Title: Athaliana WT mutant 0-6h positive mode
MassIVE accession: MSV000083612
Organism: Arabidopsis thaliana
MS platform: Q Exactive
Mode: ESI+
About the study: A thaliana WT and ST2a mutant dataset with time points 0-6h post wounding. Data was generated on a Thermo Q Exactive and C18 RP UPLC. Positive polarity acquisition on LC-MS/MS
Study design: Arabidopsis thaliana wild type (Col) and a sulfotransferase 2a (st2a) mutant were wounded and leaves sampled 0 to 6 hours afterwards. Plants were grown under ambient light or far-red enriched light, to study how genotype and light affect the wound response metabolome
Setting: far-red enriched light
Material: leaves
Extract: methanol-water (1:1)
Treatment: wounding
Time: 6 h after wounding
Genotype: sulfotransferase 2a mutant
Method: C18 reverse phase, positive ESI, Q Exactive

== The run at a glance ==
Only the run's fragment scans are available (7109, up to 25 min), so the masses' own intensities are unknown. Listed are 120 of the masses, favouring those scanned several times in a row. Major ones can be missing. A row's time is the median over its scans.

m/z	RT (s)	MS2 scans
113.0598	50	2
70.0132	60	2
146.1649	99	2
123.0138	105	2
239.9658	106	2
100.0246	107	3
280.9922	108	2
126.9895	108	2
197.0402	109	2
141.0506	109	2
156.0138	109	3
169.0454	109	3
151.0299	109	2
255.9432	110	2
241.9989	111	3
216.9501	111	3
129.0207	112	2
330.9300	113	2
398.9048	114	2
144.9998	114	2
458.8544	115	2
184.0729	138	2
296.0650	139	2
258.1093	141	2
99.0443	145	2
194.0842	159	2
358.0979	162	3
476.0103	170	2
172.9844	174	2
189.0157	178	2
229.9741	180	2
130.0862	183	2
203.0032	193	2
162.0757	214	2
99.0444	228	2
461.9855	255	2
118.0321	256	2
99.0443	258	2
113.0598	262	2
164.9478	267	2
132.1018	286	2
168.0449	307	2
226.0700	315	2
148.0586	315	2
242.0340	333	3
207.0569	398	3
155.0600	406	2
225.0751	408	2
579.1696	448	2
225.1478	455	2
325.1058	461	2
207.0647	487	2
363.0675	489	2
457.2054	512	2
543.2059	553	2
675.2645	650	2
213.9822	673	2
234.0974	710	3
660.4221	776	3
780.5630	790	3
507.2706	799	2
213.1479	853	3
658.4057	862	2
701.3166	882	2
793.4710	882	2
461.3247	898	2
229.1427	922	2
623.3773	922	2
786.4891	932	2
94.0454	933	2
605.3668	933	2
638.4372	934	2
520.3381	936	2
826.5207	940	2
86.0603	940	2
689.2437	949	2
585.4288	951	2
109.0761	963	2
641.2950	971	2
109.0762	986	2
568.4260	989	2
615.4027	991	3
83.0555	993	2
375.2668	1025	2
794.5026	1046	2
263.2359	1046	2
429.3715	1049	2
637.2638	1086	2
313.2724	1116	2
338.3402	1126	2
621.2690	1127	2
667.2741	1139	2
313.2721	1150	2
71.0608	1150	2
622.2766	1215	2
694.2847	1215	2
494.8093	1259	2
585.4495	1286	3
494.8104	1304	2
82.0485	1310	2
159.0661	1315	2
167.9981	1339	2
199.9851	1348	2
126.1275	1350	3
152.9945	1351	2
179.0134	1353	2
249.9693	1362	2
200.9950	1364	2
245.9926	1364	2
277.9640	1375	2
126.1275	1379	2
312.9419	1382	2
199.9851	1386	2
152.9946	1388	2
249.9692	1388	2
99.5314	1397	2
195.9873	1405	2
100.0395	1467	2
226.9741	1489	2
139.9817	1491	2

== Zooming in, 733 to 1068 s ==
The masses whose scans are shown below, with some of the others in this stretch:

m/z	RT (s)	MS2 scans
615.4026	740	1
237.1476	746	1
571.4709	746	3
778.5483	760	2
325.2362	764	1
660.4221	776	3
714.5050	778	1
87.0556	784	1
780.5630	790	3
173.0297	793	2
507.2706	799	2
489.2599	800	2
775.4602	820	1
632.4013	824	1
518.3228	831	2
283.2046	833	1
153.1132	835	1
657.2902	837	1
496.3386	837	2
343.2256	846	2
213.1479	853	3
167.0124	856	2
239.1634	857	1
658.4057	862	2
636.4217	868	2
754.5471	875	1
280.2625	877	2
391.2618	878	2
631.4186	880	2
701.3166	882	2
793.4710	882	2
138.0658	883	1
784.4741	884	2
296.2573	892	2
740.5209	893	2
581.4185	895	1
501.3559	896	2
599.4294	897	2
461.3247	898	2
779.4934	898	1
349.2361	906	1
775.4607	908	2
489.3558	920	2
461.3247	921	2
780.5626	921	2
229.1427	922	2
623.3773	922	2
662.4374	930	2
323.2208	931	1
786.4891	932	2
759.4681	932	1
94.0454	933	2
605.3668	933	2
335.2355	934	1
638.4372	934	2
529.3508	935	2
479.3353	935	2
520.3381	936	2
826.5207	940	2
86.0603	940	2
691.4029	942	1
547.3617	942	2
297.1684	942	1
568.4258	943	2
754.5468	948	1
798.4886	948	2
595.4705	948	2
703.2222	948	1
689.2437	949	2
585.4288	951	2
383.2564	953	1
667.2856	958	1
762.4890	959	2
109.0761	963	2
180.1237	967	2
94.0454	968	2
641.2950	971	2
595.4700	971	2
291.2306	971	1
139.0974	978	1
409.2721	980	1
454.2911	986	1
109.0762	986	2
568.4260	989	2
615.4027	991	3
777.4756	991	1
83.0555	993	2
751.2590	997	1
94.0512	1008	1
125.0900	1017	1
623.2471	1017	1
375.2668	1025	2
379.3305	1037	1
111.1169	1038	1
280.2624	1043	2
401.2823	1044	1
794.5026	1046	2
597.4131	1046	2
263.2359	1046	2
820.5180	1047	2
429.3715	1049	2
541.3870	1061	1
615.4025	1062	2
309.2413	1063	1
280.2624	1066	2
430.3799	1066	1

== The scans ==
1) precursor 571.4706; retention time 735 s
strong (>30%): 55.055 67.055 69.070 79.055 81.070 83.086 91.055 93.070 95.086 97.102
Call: Tentative composition C37H63O4+. (p = 0.73).
Peak assignments: 97.102 = C7H13+; 95.086 = C7H11+; 93.070 = C7H9+; 91.055 = C7H7+; 83.086 = C6H11+; 81.070 = C6H9+; 79.055 = C6H7+; 69.070 = C5H9+; 67.055 = C5H7+; 55.055 = C4H7+

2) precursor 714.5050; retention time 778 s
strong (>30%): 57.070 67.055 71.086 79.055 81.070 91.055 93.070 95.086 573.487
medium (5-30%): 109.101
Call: The ion is C39H73NO8P+. (p = 1.00). Class: Glycerophospholipids.
Peak assignments: 109.101 = C8H13+; 95.086 = C7H11+; 93.070 = C7H9+; 91.055 = C7H7+; 81.070 = C6H9+; 79.055 = C6H7+; 71.086 = C5H11+; 67.055 = C5H7+; 57.070 = C4H9+

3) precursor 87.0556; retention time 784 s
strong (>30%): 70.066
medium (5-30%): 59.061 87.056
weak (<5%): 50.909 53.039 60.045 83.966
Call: By mass alone: 59.061 C2H7N2+.

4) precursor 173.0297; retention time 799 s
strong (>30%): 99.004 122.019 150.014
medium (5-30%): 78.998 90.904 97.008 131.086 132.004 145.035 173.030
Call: Losses from the precursor: CO to 145.035.

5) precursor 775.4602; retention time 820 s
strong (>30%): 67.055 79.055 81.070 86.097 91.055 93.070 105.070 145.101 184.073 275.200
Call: By mass alone: 145.101 C11H13+, 105.070 C8H9+, 93.070 C7H9+, 91.055 C7H7+, 86.097 C5H12N+, 81.070 C6H9+, 79.055 C6H7+, 67.055 C5H7+. Commonly read as 91.055 (benzyl or tropylium), though other structures fit.

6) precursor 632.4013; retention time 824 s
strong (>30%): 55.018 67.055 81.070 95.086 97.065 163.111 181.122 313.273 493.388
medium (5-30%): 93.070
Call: By mass alone: 97.065 C6H9O+, 95.086 C7H11+, 93.070 C7H9+, 81.070 C6H9+, 67.055 C5H7+, 55.018 C3H3O+.

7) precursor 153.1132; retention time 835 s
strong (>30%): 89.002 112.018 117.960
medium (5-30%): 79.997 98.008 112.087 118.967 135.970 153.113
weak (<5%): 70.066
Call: Tentative composition C7H13N4+. Some main peaks are unassigned, so the spectrum may be mixed.

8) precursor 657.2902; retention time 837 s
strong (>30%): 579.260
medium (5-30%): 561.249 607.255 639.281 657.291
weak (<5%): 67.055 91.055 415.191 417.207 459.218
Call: Tentative composition C36H41N4O8+. (p = 0.50).
Peak assignments: 657.291 = precursor; 639.281 = C36H39N4O7+ (loss of H2O); 607.255 = C35H35N4O6+; 415.191 = C27H27O4+; 67.055 = C5H7+

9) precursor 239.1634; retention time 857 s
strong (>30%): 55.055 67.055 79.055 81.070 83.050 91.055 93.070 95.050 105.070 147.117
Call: Ion C14H23O3+, likely [M+H]+ of C14H22O3; structure open. (p = 0.76).
Peak assignments: 147.117 = C11H15+ (loss of C3H8O3); 105.070 = C8H9+ (loss of C6H14O3); 95.050 = C6H7O+ (loss of C8H16O2); 93.070 = C7H9+ (loss of C7H14O3); 91.055 = C7H7+ (loss of C7H16O3); 83.050 = C5H7O+ (loss of C9H16O2); 81.070 = C6H9+ (loss of C8H14O3); 79.055 = C6H7+ (loss of C8H16O3); 67.055 = C5H7+ (loss of C9H16O3); 55.055 = C4H7+ (loss of C10H16O3)

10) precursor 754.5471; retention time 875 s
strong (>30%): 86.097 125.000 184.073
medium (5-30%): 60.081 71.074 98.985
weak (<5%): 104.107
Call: By mass alone: 86.097 C5H12N+, 60.081 C3H10N+. Formula candidates: C39H82NO8P2+ 0.12.

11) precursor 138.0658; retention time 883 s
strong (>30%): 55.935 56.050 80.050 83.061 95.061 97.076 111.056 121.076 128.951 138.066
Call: Ion C6H8N3O+, likely [M+H]+ of C6H7N3O; structure open. (p = 0.73).
Peak assignments: 138.066 = precursor; 111.056 = C5H7N2O+ (loss of HCN); 95.061 = C5H7N2+ (loss of HNCO); 83.061 = C4H7N2+ (loss of C2HNO); 80.050 = C5H6N+ (loss of CH2N2O); 56.050 = C3H6N+ (loss of C3H2N2O)

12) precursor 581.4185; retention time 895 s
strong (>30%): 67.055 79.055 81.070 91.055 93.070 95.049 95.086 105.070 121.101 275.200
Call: The ion is C37H57O5+. This scan alone may not settle the call. (p = 0.95).
Peak assignments: 121.101 = C9H13+; 105.070 = C8H9+; 95.086 = C7H11+; 95.049 = C6H7O+; 93.070 = C7H9+; 91.055 = C7H7+; 81.070 = C6H9+; 79.055 = C6H7+; 67.055 = C5H7+

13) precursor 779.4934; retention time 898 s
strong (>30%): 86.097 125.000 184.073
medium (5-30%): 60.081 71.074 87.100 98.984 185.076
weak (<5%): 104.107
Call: By mass alone: 86.097 C5H12N+, 60.081 C3H10N+.

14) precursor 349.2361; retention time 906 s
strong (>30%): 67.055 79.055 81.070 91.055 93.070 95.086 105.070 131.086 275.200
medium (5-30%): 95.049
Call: The ion is C21H33O4+. (p = 1.00).
Peak assignments: 131.086 = C10H11+; 105.070 = C8H9+; 95.086 = C7H11+; 95.049 = C6H7O+; 93.070 = C7H9+; 91.055 = C7H7+; 81.070 = C6H9+; 79.055 = C6H7+; 67.055 = C5H7+
Chance of each structure for C21H34O5 [M+H-H2O]+: CCC=CCC1C(=O)C=CC1CCCCCCCC(=O)OCC(O)CO: 0.21; other: 0.79

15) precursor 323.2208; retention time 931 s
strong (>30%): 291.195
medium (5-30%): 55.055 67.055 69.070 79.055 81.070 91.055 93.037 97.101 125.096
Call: The ion is C19H31O4+. (p = 1.00).
Peak assignments: 125.096 = C8H13O+ (loss of C11H18O3); 97.101 = C7H13+; 91.055 = C7H7+; 81.070 = C6H9+; 79.055 = C6H7+; 69.070 = C5H9+; 67.055 = C5H7+; 55.055 = C4H7+

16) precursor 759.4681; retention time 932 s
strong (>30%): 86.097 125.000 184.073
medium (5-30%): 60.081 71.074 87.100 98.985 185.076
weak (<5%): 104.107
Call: By mass alone: 86.097 C5H12N+, 60.081 C3H10N+.

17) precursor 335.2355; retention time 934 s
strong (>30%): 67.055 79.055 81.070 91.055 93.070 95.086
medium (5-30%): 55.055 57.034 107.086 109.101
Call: Formula candidates: C24H31O+ 0.85. Under C24H31O+: assigned product ions: 109.101 C8H13+, 107.086 C8H11+, 95.086 C7H11+, 93.070 C7H9+, 91.055 C7H7+, 81.070 C6H9+, 79.055 C6H7+, 67.055 C5H7+, 57.034 C3H5O+, 55.055 C4H7+.

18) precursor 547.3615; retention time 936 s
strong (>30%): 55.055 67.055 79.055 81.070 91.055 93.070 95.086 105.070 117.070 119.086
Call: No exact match. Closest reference: Cucurbitacin q1, CC(=O)OC(C)(C)C=CC(=O)C(C)(O)C1C(O)CC2(C)C3CC=C4C(CC(O)C(O)C4(C)C)C3(C)C(=O)CC12C ([M+H]+ 561.3422), shifted by -13.9793 (+H2 -O). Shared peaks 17, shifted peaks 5. Formula C32H50O7, [M+H]+. The formula is firmer than the structure.
Peak assignments: 119.086 = C9H11+; 105.070 = C8H9+; 95.086 = C7H11+; 93.070 = C7H9+; 91.055 = C7H7+; 81.070 = C6H9+; 67.055 = C5H7+; 55.055 = C4H7+

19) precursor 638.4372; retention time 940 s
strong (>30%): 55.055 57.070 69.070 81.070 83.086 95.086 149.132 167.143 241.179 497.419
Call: The ion is C32H65NO9P+. (p = 0.99). Class: Glycerophospholipids.
Peak assignments: 497.419 = C30H57O5+ (loss of C2H8NO4P); 167.143 = C11H19O+; 149.132 = C11H17+; 95.086 = C7H11+; 83.086 = C6H11+; 81.070 = C6H9+; 69.070 = C5H9+; 57.070 = C4H9+; 55.055 = C4H7+

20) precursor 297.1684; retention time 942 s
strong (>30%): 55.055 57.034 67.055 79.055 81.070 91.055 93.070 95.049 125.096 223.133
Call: The ion is C16H25O5+. (p = 0.94).
Peak assignments: 223.133 = C13H19O3+ (loss of C3H6O2); 125.096 = C8H13O+ (loss of C8H12O4); 95.049 = C6H7O+; 93.070 = C7H9+; 91.055 = C7H7+; 81.070 = C6H9+; 79.055 = C6H7+; 67.055 = C5H7+; 57.034 = C3H5O+; 55.055 = C4H7+

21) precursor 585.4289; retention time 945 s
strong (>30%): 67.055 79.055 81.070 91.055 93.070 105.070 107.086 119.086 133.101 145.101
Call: Likely Antheraxanthin, CC(C=CC=C(C)C=CC1=C(C)CC(O)CC1(C)C)=CC=CC=C(C)C=CC=C(C)C=CC12OC1(C)CC(O)CC2(C)C or a close isomer (C40H56O3, [M+H]+). (p = 0.79). Class: Prenol lipids.
Peak assignments: 145.101 = C11H13+; 133.101 = C10H13+; 119.086 = C9H11+; 107.086 = C8H11+; 105.070 = C8H9+; 93.070 = C7H9+; 91.055 = C7H7+; 81.070 = C6H9+; 79.055 = C6H7+; 67.055 = C5H7+
Chance of each structure for C40H56O3 [M+H]+: Antheraxanthin, CC(C=CC=C(C)C=CC1=C(C)CC(O)CC1(C)C)=CC=CC=C(C)C=CC=C(C)C=CC12OC1(C)CC(O)CC2(C)C: 0.50; Flavoxanthin, CC(C=CC=C(C)C=CC1C(C)=CC(O)CC1(C)C)=CC=CC=C(C)C=CC=C(C)C1C=C2C(C)(C)CC(O)CC2(C)O1: 0.14; CC(C=CC=C(C)C=CC1C(C)=CC(O)CC1(C)C)=CC=CC=C(C)C=CC=C(C)C=CC1(O)C(C)=CC(O)CC1(C)C: 0.07; other: 0.29

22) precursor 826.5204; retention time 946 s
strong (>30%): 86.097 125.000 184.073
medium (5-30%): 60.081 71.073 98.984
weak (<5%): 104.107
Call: By mass alone: 86.097 C5H12N+, 60.081 C3H10N+.

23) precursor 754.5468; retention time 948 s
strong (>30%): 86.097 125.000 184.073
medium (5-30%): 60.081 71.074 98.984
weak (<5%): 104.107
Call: By mass alone: 86.097 C5H12N+, 60.081 C3H10N+.

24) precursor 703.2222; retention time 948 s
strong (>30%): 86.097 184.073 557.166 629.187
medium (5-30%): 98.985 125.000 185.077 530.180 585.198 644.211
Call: Losses from the precursor: C6H10O4 to 557.166. By mass alone: 86.097 C5H12N+.

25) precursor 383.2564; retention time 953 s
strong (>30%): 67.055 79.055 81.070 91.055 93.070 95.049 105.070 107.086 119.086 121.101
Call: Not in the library, but it fragments like Tibolone (C#CC1(O)CCC2C3C(C)CC4=C(CCC(=O)C4)C3CCC21C) offset by +70.0419 = +C4H6O. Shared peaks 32, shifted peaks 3. Likely C25H34O3, observed as [M+H]+. The formula is firmer than the structure.
Peak assignments: 121.101 = C9H13+; 119.086 = C9H11+; 107.086 = C8H11+; 105.070 = C8H9+; 95.049 = C6H7O+; 93.070 = C7H9+; 91.055 = C7H7+; 81.070 = C6H9+; 79.055 = C6H7+; 67.055 = C5H7+

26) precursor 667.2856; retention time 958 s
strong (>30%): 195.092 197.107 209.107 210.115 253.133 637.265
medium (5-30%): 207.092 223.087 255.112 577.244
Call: No annotation.

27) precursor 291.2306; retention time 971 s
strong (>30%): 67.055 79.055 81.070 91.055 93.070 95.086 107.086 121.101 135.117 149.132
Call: The ion is C19H31O2+. (p = 1.00). Class: Fatty Acyls.
Peak assignments: 149.132 = C11H17+ (loss of C8H14O2); 135.117 = C10H15+ (loss of C9H16O2); 121.101 = C9H13+ (loss of C10H18O2); 107.086 = C8H11+ (loss of C11H20O2); 95.086 = C7H11+ (loss of C12H20O2); 93.070 = C7H9+ (loss of C12H22O2); 91.055 = C7H7+; 81.070 = C6H9+; 79.055 = C6H7+; 67.055 = C5H7+

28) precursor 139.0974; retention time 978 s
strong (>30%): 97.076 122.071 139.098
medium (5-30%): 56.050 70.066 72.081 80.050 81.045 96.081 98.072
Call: The ion is C6H11N4+. (p = 1.00).
Peak assignments: 139.098 = precursor; 122.071 = C6H8N3+ (loss of NH3); 98.072 = C4H8N3+ (loss of C2H3N); 97.076 = C5H9N2+ (loss of CH2N2); 81.045 = C4H5N2+ (loss of C2H6N2); 80.050 = C5H6N+ (loss of CH5N3); 72.081 = C4H10N+ (loss of C2HN3); 70.066 = C4H8N+ (loss of C2H3N3); 56.050 = C3H6N+ (loss of C3H5N3)

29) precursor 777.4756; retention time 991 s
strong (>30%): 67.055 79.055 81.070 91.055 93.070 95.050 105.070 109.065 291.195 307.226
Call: Tentative composition C43H69O12+. (p = 0.81).
Peak assignments: 307.226 = C19H31O3+; 109.065 = C7H9O+; 105.070 = C8H9+; 95.050 = C6H7O+; 93.070 = C7H9+; 91.055 = C7H7+; 81.070 = C6H9+; 79.055 = C6H7+; 67.055 = C5H7+

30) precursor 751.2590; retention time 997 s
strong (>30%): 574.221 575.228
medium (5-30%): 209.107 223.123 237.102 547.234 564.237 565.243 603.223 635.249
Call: Losses from the precursor: C6H8O6 to 575.228.

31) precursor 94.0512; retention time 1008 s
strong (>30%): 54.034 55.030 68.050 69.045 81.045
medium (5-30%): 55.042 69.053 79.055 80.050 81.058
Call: By mass alone: 81.045 C4H5N2+, 80.050 C5H6N+, 55.030 C2H3N2+.

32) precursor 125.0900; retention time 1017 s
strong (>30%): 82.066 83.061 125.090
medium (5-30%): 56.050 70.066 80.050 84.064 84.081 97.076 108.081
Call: Unknown.

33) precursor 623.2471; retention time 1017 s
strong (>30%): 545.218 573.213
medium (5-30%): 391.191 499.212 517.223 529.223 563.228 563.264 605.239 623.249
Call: Ion C34H39O11+, likely [M+H]+ of C34H38O11; structure open. (p = 0.75).
Peak assignments: 623.249 = precursor; 605.239 = C34H37O10+ (loss of H2O); 573.213 = C33H33O9+; 563.228 = C32H35O9+ (loss of C2H4O2); 545.218 = C32H33O8+ (loss of C2H6O3); 529.223 = C32H33O7+ (loss of C2H6O4); 517.223 = C31H33O7+ (loss of C3H6O4); 499.212 = C31H31O6+ (loss of C3H8O5); 391.191 = C25H27O4+

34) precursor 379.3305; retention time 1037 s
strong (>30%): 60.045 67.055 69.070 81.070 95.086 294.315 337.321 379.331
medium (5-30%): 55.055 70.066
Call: Losses from the precursor: C2H2O to 337.321. By mass alone: 95.086 C7H11+, 81.070 C6H9+, 70.066 C4H8N+, 69.070 C5H9+, 67.055 C5H7+, 60.045 C2H6NO+, 55.055 C4H7+. Commonly read as 70.066 (proline immonium), though other structures fit.

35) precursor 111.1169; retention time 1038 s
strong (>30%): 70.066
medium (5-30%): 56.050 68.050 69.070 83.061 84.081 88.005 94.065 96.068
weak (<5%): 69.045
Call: Losses from the precursor: C3H6 to 69.070. By mass alone: 69.070 C5H9+.

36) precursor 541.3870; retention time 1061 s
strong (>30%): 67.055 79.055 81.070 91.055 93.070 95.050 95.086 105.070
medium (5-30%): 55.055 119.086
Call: Tentative composition C34H53O5+.
Peak assignments: 119.086 = C9H11+; 105.070 = C8H9+; 95.086 = C7H11+; 95.050 = C6H7O+; 93.070 = C7H9+; 91.055 = C7H7+; 81.070 = C6H9+; 79.055 = C6H7+; 67.055 = C5H7+; 55.055 = C4H7+

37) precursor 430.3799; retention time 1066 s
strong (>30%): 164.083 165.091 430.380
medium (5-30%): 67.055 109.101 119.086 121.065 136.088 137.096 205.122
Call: By mass alone: 121.065 C8H9O+, 119.086 C9H11+, 109.101 C8H13+, 67.055 C5H7+. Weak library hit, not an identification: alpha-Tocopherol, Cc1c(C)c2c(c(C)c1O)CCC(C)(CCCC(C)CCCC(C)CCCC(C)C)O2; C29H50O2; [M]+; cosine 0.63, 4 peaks.

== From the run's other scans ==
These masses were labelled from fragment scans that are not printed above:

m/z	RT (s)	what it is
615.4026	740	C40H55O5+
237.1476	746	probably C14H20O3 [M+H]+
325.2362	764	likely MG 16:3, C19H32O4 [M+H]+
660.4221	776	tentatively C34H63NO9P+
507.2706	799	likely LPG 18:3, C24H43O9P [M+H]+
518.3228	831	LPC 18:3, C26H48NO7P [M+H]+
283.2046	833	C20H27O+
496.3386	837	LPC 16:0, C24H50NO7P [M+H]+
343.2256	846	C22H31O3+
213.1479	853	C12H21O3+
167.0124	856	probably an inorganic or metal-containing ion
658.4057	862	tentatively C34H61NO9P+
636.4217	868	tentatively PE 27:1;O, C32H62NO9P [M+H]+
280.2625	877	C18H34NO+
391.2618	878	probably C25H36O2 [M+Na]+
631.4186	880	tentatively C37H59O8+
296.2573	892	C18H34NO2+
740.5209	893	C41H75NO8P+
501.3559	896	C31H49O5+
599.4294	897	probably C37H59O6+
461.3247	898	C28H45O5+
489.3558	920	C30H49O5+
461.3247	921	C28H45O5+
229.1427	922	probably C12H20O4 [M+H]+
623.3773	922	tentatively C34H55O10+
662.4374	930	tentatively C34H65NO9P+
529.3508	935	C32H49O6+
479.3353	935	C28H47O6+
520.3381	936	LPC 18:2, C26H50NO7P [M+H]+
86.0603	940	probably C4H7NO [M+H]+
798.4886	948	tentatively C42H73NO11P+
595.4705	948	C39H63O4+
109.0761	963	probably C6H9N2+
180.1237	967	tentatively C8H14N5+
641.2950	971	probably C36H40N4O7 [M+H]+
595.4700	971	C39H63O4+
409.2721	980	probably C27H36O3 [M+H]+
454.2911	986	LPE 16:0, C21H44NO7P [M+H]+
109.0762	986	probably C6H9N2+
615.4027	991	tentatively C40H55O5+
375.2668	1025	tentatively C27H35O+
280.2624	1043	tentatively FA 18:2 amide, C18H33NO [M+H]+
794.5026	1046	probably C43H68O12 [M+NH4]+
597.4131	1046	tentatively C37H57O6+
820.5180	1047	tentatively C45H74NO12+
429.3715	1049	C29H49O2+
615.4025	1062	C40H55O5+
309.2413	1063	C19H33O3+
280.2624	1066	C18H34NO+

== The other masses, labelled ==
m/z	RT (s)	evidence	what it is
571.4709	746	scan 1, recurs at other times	tentatively C37H63O4+ (perhaps background, or a peak's tail)
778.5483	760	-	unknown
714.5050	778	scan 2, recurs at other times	C39H73NO8P+ (perhaps background, or a peak's tail)
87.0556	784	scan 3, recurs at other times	unknown (perhaps background, or a peak's tail)
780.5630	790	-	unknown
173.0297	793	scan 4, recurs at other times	unknown (perhaps background, or a peak's tail)
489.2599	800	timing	probably [M+H-H2O]+ of the molecule that gives 507.2706 (likely LPG 18:3)
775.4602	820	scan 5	unknown
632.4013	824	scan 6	unknown
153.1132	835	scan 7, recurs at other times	tentatively C7H13N4+ (the spectrum may be mixed) (perhaps background, or a peak's tail)
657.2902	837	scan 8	tentatively C36H41N4O8+
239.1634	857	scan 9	probably C14H22O3 [M+H]+
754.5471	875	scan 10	unknown
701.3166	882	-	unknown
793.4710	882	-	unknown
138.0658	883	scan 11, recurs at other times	probably C6H7N3O [M+H]+ (perhaps background, or a peak's tail)
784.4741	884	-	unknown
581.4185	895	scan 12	probably C37H57O5+
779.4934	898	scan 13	unknown
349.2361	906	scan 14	C21H33O4+
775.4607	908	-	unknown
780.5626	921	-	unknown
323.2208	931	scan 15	C19H31O4+
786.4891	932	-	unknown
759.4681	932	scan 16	unknown
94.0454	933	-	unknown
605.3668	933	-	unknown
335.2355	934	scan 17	unknown
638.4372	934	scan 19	C32H65NO9P+
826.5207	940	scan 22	unknown
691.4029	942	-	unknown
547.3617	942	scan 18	probably C32H50O7 [M+H]+
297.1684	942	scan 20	C16H25O5+
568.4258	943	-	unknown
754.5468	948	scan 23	unknown
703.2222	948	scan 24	unknown
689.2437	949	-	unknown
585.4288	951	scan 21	likely Antheraxanthin or an isomer, C40H56O3 [M+H]+
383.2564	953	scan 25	probably C25H34O3 [M+H]+
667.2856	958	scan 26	unknown
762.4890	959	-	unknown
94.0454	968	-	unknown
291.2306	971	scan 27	C19H31O2+
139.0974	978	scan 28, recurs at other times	C6H11N4+ (perhaps background, or a peak's tail)
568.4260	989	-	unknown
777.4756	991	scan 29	tentatively C43H69O12+
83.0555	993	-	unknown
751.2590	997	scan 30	unknown
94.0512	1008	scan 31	unknown
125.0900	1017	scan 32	unknown
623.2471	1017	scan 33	probably C34H38O11 [M+H]+
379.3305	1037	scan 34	unknown
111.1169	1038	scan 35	unknown
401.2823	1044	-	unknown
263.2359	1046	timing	probably [M+H-NH3]+ of the molecule that gives 280.2624 (tentatively FA 18:2 amide)
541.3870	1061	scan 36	tentatively C34H53O5+
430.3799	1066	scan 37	unknown

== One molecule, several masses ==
- At 799 s, 2 masses probably come from one molecule, likely LPG 18:3 (C24H43O9P): 507.2706 [M+H]+ and 489.2599 [M+H-H2O]+.
- At 1043 s, 2 masses probably come from one molecule, tentatively FA 18:2 amide (C18H33NO): 280.2624 [M+H]+ and 263.2359 [M+H-NH3]+.